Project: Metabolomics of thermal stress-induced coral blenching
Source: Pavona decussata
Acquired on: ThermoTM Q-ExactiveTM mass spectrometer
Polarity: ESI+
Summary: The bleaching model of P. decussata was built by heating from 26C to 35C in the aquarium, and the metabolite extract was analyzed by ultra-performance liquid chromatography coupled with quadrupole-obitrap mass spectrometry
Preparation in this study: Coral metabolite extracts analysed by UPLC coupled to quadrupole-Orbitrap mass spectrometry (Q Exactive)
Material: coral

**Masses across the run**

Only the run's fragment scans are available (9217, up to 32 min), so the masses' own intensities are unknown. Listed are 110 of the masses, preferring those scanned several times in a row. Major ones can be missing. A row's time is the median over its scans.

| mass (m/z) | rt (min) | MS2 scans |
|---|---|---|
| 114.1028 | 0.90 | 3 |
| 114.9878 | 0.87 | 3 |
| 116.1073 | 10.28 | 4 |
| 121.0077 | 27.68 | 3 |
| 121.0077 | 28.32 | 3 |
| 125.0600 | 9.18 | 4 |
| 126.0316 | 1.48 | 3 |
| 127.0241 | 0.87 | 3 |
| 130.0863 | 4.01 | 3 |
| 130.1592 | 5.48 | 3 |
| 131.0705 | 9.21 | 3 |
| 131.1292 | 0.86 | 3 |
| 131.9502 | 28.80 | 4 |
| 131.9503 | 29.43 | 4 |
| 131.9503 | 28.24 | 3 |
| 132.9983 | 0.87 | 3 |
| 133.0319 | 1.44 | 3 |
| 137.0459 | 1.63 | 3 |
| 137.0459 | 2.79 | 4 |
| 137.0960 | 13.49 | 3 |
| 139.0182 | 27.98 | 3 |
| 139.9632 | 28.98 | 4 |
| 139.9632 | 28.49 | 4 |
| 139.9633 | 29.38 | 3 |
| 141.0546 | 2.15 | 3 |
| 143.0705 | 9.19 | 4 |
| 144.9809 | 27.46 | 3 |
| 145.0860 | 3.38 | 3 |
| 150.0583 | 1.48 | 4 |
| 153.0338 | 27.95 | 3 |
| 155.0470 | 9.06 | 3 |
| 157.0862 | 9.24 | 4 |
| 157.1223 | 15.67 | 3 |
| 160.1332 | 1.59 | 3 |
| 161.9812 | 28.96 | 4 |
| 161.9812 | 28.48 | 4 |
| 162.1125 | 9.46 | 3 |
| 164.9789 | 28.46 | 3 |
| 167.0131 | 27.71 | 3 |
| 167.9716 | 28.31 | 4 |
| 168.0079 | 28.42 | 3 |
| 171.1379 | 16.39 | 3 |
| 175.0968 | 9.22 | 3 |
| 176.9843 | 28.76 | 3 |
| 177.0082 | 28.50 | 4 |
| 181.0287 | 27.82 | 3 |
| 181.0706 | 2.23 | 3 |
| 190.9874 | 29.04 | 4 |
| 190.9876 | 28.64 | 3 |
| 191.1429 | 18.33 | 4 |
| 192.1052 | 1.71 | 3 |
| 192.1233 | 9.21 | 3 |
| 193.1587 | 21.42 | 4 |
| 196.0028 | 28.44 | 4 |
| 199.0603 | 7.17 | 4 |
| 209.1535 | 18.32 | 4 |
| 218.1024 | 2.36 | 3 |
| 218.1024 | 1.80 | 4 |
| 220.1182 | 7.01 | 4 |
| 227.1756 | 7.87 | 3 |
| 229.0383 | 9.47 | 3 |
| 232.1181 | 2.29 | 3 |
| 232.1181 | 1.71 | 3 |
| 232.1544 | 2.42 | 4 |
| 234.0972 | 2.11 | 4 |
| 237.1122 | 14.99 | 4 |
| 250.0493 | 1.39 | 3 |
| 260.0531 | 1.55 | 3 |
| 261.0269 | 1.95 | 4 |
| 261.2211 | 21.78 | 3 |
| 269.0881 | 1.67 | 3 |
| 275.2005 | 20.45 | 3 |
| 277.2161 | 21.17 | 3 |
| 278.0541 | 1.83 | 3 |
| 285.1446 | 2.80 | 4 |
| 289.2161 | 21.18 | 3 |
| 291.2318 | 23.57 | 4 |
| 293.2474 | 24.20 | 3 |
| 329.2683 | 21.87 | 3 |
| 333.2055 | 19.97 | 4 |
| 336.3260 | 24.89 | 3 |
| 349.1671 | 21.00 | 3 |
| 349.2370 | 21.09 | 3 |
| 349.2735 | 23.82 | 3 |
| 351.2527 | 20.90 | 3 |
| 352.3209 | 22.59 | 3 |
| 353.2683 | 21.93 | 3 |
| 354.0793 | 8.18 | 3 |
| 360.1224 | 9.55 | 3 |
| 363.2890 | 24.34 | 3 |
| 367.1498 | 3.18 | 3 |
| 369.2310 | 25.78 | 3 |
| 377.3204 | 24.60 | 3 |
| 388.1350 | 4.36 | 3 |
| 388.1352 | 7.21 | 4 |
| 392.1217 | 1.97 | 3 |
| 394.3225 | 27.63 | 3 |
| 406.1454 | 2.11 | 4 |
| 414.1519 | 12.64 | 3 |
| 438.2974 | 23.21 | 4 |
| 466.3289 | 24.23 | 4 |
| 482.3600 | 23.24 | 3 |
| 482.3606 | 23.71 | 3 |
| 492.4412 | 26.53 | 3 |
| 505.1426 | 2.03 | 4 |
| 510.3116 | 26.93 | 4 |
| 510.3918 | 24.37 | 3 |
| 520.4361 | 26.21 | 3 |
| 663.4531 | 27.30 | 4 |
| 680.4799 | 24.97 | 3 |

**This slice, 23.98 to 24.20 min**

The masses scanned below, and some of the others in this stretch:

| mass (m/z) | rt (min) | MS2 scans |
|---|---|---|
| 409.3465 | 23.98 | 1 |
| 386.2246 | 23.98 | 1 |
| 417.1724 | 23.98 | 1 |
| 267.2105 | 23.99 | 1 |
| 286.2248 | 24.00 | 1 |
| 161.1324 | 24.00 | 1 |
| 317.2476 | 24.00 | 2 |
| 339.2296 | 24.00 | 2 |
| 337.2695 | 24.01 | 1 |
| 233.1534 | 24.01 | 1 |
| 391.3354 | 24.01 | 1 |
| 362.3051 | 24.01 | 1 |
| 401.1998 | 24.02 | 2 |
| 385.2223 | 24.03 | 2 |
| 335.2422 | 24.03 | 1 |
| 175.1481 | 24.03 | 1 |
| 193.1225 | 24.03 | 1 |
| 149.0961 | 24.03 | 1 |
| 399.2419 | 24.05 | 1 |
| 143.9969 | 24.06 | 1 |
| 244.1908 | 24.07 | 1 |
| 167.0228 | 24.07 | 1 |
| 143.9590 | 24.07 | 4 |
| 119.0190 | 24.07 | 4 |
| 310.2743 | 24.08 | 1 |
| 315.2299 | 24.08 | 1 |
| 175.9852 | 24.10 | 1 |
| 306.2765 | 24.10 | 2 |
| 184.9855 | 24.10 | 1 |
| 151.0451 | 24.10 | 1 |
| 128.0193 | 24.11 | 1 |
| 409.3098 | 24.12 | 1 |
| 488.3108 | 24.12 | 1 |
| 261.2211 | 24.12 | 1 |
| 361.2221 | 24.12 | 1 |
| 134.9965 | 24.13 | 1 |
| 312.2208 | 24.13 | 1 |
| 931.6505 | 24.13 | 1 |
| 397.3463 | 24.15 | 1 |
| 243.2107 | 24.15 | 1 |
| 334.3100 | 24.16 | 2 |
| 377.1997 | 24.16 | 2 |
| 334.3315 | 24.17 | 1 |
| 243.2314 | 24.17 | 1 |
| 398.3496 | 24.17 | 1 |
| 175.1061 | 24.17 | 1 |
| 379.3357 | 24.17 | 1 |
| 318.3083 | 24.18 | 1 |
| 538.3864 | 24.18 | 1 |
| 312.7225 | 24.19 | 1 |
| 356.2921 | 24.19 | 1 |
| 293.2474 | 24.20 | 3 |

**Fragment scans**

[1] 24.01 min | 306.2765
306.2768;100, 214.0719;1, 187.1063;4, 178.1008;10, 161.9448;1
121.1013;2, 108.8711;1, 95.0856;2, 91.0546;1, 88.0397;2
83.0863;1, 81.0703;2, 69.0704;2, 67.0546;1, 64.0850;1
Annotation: Tentative composition C18H37NNaO+. Another ion of the same compound would help confirm this.

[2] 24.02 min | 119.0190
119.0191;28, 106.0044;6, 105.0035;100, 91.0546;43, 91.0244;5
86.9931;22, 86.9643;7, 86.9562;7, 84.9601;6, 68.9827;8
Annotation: Likely magnesium adduct ion: MgC2H7O4+.

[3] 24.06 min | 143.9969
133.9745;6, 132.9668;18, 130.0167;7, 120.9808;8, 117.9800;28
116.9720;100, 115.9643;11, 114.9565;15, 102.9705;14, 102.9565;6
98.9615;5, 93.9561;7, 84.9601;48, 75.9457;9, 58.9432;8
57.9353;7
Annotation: Reads as inorganic or metal-containing ion.

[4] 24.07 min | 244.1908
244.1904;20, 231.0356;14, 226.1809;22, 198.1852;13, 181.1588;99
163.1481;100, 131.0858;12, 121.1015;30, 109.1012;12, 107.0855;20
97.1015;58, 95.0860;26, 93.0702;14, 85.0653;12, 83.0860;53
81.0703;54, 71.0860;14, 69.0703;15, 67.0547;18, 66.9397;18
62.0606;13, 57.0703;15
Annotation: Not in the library, but it fragments like Brassylic acid (O=C(O)CCCCCCCCCCCC(=O)O) offset by -0.9840 = +HN -O. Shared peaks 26, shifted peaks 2. That gives C13H25NO3 ([M+H]+). Probably O replaced by NH (such as acid to amide); the site is not known. The formula is firmer than the structure.
Fragment ions:
  244.1904: precursor
  226.1809: C13H24NO2+ loss of H2O
  198.1852: C12H24NO+ loss of CH2O2
  181.1588: C12H21O+ loss of CH5NO2
  163.1481: C12H19+
  131.0858: C10H11+
  121.1015: C9H13+
  109.1012: C8H13+
  107.0855: C8H11+
  97.1015: C7H13+
  95.0860: C7H11+
  93.0702: C7H9+
  85.0653: C5H9O+
  83.0860: C6H11+
  81.0703: C6H9+
  71.0860: C5H11+
  69.0703: C5H9+
  67.0547: C5H7+
  57.0703: C4H9+

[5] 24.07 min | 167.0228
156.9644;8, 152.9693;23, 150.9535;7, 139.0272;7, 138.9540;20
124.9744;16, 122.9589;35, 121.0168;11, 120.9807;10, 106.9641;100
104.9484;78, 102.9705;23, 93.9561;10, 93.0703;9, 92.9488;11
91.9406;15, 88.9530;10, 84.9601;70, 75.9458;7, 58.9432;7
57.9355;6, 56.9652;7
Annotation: Reads as inorganic or metal-containing ion.

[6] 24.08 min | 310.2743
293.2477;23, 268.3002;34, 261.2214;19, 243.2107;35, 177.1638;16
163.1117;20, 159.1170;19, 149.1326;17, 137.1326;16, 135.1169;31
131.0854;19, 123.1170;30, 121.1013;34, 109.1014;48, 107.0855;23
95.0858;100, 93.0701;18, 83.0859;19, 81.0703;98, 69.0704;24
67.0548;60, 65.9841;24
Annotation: Composition C19H36NO2+; not identified further.
Fragment ions:
  293.2477: C19H33O2+ loss of NH3
  261.2214: C18H29O+
  243.2107: C18H27+
  177.1638: C13H21+
  163.1117: C11H15O+
  159.1170: C12H15+
  149.1326: C11H17+
  137.1326: C10H17+
  135.1169: C10H15+
  131.0854: C10H11+
  123.1170: C9H15+
  121.1013: C9H13+
  109.1014: C8H13+
  107.0855: C8H11+
  95.0858: C7H11+
  93.0701: C7H9+
  83.0859: C6H11+
  81.0703: C6H9+
  69.0704: C5H9+
  67.0548: C5H7+

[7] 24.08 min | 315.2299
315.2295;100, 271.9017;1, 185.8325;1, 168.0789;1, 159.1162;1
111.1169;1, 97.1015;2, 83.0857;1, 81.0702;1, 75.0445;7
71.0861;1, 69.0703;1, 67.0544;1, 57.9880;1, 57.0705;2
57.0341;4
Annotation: A weak lead: FA 18:3 methyl ester, C19H32O2, [M+Na]+. Another ion of the same compound would help confirm this.
Fragment ions:
  315.2295: precursor
  111.1169: C8H15+
  97.1015: C7H13+
  83.0857: C6H11+
  81.0702: C6H9+
  75.0445: C3H7O2+
  71.0861: C5H11+
  69.0703: C5H9+
  67.0544: C5H7+
  57.0705: C4H9+
  57.0341: C3H5O+

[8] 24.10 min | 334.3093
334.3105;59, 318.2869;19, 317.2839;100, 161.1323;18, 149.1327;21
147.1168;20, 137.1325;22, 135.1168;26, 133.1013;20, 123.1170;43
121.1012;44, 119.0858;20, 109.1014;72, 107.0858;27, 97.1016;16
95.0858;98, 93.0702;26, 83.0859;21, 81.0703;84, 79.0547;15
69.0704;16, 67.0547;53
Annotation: Composition C22H40NO+; not identified further. Class: Fatty Acyls.
Fragment ions:
  334.3105: precursor
  317.2839: C22H37O+ loss of NH3
  161.1323: C12H17+
  149.1327: C11H17+
  147.1168: C11H15+
  137.1325: C10H17+
  135.1168: C10H15+
  133.1013: C10H13+
  123.1170: C9H15+
  121.1012: C9H13+
  119.0858: C9H11+
  109.1014: C8H13+
  107.0858: C8H11+
  97.1016: C7H13+
  95.0858: C7H11+
  93.0702: C7H9+
  83.0859: C6H11+
  81.0703: C6H9+
  79.0547: C6H7+
  69.0704: C5H9+
  67.0547: C5H7+

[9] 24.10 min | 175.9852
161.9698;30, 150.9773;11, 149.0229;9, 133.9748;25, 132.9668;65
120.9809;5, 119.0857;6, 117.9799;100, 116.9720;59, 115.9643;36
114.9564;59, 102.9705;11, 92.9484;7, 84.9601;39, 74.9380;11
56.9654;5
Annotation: Reads as inorganic or metal-containing ion.

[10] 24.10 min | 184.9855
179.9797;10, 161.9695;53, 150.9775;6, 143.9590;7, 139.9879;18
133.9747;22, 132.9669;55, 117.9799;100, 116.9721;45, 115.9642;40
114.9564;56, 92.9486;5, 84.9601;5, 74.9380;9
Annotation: Reads as inorganic or metal-containing ion.

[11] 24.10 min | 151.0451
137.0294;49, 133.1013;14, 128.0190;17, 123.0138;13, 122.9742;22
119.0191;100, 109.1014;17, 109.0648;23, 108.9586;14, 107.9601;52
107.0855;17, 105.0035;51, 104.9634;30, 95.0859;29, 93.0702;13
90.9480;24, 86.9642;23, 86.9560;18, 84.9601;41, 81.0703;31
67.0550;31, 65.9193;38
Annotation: Precursor loses C2H4 to 123.0138, CH4O to 119.0191, C2H6O to 105.0035.

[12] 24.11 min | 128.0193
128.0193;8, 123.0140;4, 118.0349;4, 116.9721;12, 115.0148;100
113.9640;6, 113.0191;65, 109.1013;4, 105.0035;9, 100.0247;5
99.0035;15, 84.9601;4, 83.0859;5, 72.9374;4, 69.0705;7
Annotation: Unassigned.

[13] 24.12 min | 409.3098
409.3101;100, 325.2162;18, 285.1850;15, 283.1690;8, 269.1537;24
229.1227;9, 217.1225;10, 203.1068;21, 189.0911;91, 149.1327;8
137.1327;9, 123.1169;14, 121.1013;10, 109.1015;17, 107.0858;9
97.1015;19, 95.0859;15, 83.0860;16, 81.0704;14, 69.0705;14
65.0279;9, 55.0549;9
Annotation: Composition C28H41O2+; not identified further.
Fragment ions:
  409.3101: precursor
  325.2162: C22H29O2+ loss of C6H12
  285.1850: C19H25O2+
  283.1690: C19H23O2+
  269.1537: C18H21O2+
  229.1227: C15H17O2+
  217.1225: C14H17O2+
  203.1068: C13H15O2+
  189.0911: C12H13O2+
  149.1327: C11H17+
  137.1327: C10H17+
  123.1169: C9H15+
  121.1013: C9H13+
  109.1015: C8H13+
  107.0858: C8H11+
  97.1015: C7H13+
  95.0859: C7H11+
  83.0860: C6H11+
  81.0704: C6H9+
  69.0705: C5H9+
  55.0549: C4H7+

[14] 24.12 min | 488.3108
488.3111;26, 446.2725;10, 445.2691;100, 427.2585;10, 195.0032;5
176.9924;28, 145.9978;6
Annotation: Likely the lipid LPE O-18:1 (C23H48NO6P, [M+Na]+).
Fragment ions:
  488.3111: precursor
  445.2691: C21H43NaO6P+ loss of C2H5N
  427.2585: C21H41NaO5P+ loss of C2H7NO
  195.0032: C3H9NaO6P+
  176.9924: C3H7NaO5P+
  145.9978: C2H6NNaO3P+

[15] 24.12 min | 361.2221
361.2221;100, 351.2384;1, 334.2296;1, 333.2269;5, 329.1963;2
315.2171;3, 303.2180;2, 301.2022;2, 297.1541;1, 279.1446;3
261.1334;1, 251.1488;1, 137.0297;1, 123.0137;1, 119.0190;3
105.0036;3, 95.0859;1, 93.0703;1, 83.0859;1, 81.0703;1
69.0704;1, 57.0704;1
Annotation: Precursor loses CH4O to 329.1963, CH2O2 to 315.2171, C2H4O2 to 301.2022. Fragments with one fitting formula: 95.0859 C7H11+, 93.0703 C7H9+, 83.0859 C6H11+, 81.0703 C6H9+, 69.0704 C5H9+, 57.0704 C4H9+.

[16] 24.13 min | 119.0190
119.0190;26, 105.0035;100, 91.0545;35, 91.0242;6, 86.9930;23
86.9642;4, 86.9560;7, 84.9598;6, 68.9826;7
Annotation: Likely magnesium adduct ion: MgC2H7O4+.

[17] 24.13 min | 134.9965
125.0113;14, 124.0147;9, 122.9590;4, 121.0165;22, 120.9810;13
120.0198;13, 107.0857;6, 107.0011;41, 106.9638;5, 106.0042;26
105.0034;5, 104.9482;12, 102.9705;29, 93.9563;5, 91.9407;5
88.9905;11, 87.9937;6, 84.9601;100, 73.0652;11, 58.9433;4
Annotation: Reads as metal adduct ion.

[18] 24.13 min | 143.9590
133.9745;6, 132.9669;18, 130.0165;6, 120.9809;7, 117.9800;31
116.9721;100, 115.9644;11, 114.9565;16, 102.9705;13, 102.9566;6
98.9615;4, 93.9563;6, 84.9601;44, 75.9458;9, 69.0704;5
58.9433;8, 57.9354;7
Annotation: Reads as inorganic or metal-containing ion.

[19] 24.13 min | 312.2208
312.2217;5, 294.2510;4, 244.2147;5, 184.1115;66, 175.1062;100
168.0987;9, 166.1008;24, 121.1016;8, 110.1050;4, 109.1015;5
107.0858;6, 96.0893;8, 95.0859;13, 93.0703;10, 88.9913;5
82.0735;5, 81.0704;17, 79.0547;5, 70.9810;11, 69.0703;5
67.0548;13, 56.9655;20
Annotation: Fragments with one fitting formula: 121.1016 C9H13+, 109.1015 C8H13+, 107.0858 C8H11+, 95.0859 C7H11+, 93.0703 C7H9+, 81.0704 C6H9+, 69.0703 C5H9+, 67.0548 C5H7+.

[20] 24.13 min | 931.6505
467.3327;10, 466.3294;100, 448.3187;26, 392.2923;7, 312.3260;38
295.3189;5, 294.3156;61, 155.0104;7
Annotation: Elutes with scan 14, and the two masses fit one molecule, C23H48NO6P, as [M+Na]+ there and [2M+H]+ here. The ion is then C46H97N2O12P2+.
Fragment ions:
  466.3294: C23H49NO6P+
  448.3187: C23H47NO5P+
  392.2923: C20H43NO4P+
  312.3260: C20H42NO+
  294.3156: C20H40N+
  155.0104: C3H8O5P+

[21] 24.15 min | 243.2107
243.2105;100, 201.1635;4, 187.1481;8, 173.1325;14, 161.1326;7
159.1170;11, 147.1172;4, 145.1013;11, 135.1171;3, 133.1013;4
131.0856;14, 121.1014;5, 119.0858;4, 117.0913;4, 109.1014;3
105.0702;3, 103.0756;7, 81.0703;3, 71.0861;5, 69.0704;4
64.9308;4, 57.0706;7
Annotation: Composition C18H27+; not identified further.
Structure candidates for C18H28O [M+H-H2O]+, most likely first:
  0.04 CCC=CCC=CCC=CC=CC(O)CC=CCC (in silico)
  0.03 CCC=CCC=CC=CC(O)CC=CCC=CCC (in silico)
  0.03 CCC=CCC=CCC=CCC=CC=CC(O)CC (in silico)
  0.90 not listed
Fragment ions:
  243.2105: precursor
  201.1635: C15H21+ loss of C3H6
  187.1481: C14H19+ loss of C4H8
  173.1325: C13H17+ loss of C5H10
  161.1326: C12H17+ loss of C6H10
  159.1170: C12H15+ loss of C6H12
  147.1172: C11H15+ loss of C7H12
  145.1013: C11H13+ loss of C7H14
  135.1171: C10H15+
  133.1013: C10H13+
  131.0856: C10H11+
  121.1014: C9H13+
  119.0858: C9H11+
  109.1014: C8H13+
  105.0702: C8H9+
  81.0703: C6H9+
  71.0861: C5H11+
  69.0704: C5H9+
  57.0706: C4H9+

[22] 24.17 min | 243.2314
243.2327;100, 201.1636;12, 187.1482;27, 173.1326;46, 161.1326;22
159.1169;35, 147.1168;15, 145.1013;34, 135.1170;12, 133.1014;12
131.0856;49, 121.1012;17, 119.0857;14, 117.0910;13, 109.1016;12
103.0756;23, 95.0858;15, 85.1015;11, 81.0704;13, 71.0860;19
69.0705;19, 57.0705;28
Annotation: Composition C15H31O2+; not identified further.

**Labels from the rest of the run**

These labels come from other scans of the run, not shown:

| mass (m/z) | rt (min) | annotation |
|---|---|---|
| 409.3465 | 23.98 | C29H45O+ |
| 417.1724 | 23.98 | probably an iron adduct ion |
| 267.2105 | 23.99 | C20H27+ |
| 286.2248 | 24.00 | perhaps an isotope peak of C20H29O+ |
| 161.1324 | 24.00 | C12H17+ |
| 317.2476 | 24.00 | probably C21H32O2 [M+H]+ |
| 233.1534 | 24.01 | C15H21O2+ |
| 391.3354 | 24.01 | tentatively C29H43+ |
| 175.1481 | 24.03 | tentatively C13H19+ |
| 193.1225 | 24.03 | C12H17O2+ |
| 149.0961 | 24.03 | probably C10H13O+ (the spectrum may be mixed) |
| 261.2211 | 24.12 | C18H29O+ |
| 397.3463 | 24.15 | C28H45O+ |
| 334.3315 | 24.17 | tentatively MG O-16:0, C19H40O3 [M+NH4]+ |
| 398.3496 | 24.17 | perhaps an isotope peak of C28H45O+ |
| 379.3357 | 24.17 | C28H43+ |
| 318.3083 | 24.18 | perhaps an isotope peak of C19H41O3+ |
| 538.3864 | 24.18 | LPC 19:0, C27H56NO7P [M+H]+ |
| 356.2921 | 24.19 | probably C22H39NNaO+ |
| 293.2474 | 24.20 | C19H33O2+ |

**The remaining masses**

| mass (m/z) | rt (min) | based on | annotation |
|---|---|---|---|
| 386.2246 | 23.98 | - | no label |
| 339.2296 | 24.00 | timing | probably [M+Na]+ of the molecule that gives 317.2476 (C21H32O2) |
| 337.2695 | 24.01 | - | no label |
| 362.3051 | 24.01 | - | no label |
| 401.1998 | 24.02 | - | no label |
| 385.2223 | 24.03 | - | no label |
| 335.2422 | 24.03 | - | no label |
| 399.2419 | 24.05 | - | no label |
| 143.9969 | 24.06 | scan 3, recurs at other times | probably an inorganic or metal-containing ion (perhaps background, or a peak's tail) |
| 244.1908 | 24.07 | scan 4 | probably C13H25NO3 [M+H]+ |
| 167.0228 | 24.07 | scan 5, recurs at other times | probably an inorganic or metal-containing ion (perhaps background, or a peak's tail) |
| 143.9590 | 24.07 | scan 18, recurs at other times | probably an inorganic or metal-containing ion (perhaps background, or a peak's tail) |
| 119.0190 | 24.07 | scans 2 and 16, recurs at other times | probably a magnesium adduct ion (perhaps background, or a peak's tail) |
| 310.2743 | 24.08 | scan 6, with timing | probably [M+NH4]+ of the molecule that gives 315.2299 (tentatively FA 18:3 methyl ester) |
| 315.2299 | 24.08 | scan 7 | tentatively FA 18:3 methyl ester, C19H32O2 [M+Na]+ |
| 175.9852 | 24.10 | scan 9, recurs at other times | probably an inorganic or metal-containing ion (perhaps background, or a peak's tail) |
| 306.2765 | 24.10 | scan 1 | tentatively C18H37NNaO+ |
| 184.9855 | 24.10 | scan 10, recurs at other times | probably an inorganic or metal-containing ion (perhaps background, or a peak's tail) |
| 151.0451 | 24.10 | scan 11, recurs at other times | no label (perhaps background, or a peak's tail) |
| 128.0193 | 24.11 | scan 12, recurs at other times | no label (perhaps background, or a peak's tail) |
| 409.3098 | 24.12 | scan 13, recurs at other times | C28H41O2+ (perhaps background, or a peak's tail) |
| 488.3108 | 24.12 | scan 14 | likely LPE O-18:1, C23H48NO6P [M+Na]+ |
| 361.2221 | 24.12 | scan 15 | no label |
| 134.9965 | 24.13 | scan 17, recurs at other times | probably a metal adduct ion (perhaps background, or a peak's tail) |
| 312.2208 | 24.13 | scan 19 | no label |
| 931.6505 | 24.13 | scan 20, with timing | probably [2M+H]+ of the molecule that gives 488.3108 (likely LPE O-18:1) |
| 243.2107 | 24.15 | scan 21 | C18H27+ |
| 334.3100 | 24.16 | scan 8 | C22H40NO+ |
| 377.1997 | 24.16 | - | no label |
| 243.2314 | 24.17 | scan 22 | probably C15H31O2+ |
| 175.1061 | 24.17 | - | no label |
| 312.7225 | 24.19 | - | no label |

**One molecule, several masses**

- At 24.00 min, 2 masses probably come from one molecule, C21H32O2: 317.2476 [M+H]+ and 339.2296 [M+Na]+.
- At 24.08 min, 2 masses probably come from one molecule, tentatively FA 18:3 methyl ester (C19H32O2): 315.2299 [M+Na]+ and 310.2743 [M+NH4]+.
- At 24.12 min, 2 masses probably come from one molecule, likely LPE O-18:1 (C23H48NO6P): 488.3108 [M+Na]+ and 931.6505 [2M+H]+.